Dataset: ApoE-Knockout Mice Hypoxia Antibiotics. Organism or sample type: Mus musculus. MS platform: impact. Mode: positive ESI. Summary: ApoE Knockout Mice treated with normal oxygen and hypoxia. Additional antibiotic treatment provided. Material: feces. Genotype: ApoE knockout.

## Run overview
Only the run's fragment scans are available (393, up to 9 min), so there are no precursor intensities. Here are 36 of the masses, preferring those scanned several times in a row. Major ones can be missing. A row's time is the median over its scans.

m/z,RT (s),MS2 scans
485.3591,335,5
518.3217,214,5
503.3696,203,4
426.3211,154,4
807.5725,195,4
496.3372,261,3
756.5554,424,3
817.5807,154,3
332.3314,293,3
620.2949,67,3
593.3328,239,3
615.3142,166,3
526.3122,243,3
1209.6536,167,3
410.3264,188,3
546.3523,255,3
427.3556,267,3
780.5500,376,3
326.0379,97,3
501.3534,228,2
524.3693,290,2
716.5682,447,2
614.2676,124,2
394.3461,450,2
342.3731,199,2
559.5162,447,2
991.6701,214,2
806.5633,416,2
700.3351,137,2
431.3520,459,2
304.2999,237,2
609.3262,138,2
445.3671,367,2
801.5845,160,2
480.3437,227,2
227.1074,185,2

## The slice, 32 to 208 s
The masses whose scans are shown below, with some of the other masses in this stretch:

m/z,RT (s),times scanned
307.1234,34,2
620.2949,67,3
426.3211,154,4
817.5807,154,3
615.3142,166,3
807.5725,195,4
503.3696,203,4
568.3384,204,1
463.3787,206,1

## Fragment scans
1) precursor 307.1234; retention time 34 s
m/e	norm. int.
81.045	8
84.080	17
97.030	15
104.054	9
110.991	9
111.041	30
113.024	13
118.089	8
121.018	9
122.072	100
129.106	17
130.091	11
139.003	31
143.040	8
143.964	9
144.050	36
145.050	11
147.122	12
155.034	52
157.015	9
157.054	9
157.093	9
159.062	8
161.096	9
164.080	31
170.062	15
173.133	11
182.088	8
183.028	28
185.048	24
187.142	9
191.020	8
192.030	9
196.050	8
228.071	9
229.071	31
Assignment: Ion formula probably C14H19N4O2S+. A better scan would help confirm this. Confidence 0.70.
Ranked candidates for C14H19N4O2S [M]+:
- CC(=O)OCCc1sc[n+](Cc2cnc(C)nc2N)c1C, p=0.06
- CC(=O)Nc1ccc(C[n+]2csc(CCO)c2C)c(N)n1, p=0.05
- not listed, p=0.89
Peak formulas, by exact mass:
- 81.045: C4H5N2+
- 84.080: C5H10N+
- 104.054: C4H10NS+
- 110.991: C5H3OS+ loss of C9H16N4O
- 122.072: C6H8N3+ loss of C8H11NO2S
- 157.054: C5H9N4S+ loss of C9H10O2
- 161.096: C11H13O+ loss of C3H6N4OS
- 183.028: C12H7S+
- 196.050: C11H6N3O+
- 229.071: C11H9N4O2+

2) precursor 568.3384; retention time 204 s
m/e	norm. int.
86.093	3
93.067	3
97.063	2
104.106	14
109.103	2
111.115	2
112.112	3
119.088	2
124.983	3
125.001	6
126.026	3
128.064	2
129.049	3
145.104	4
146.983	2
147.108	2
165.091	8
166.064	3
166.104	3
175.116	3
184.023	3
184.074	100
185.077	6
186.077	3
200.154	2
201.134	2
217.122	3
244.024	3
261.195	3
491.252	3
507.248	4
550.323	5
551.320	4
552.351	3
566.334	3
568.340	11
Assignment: Tentatively the lipid LPC 22:6 (C30H50NO7P, [M+H]+). Confidence 0.52.
Peak formulas, by exact mass:
- 125.001: C2H6O4P+
- 165.091: C10H13O2+
- 184.074: C5H15NO4P+

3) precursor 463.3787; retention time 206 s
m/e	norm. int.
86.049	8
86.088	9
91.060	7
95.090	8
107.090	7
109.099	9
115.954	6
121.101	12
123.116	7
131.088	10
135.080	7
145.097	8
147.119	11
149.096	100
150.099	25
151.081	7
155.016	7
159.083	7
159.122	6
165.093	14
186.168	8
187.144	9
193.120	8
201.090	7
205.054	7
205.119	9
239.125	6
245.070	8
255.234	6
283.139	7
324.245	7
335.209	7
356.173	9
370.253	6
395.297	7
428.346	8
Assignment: Ion formula probably C29H51O4+. Confidence 0.79.
Ranked candidates for C29H50O4 [M+H]+:
- Alpha-Tocospiro A, CC(=O)C1(O)C(C)=C(C)C(=O)C12CCC(C)(CCCC(C)CCCC(C)CCCC(C)C)O2, p=0.10
- CC(=O)C12OC(C)(CCCC(C)CCCC(C)CCCC(C)C)CCC1(O)C(=O)C(C)=C2C, p=0.07
- not listed, p=0.83
Peak formulas, by exact mass:
- 121.101: C9H13+
- 135.080: C9H11O+
- 149.096: C10H13O+
- 201.090: C13H13O2+
- 255.234: C16H31O2+

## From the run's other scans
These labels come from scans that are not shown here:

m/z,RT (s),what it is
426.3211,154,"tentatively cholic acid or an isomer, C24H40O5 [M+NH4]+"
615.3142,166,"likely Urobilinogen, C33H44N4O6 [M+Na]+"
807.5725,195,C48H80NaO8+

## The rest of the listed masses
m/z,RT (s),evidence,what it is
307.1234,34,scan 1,tentatively C14H19N4O2S+
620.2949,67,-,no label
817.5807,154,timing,probably [2M+H]+ of the molecule that gives 426.3211 (tentatively cholic acid or an isomer)
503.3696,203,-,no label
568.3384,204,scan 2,"tentatively LPC 22:6, C30H50NO7P [M+H]+"
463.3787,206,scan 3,tentatively C29H51O4+

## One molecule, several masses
- At 154 s, 2 masses probably come from one molecule, tentatively cholic acid or an isomer (C24H40O5): 426.3211 [M+NH4]+ and 817.5807 [2M+H]+.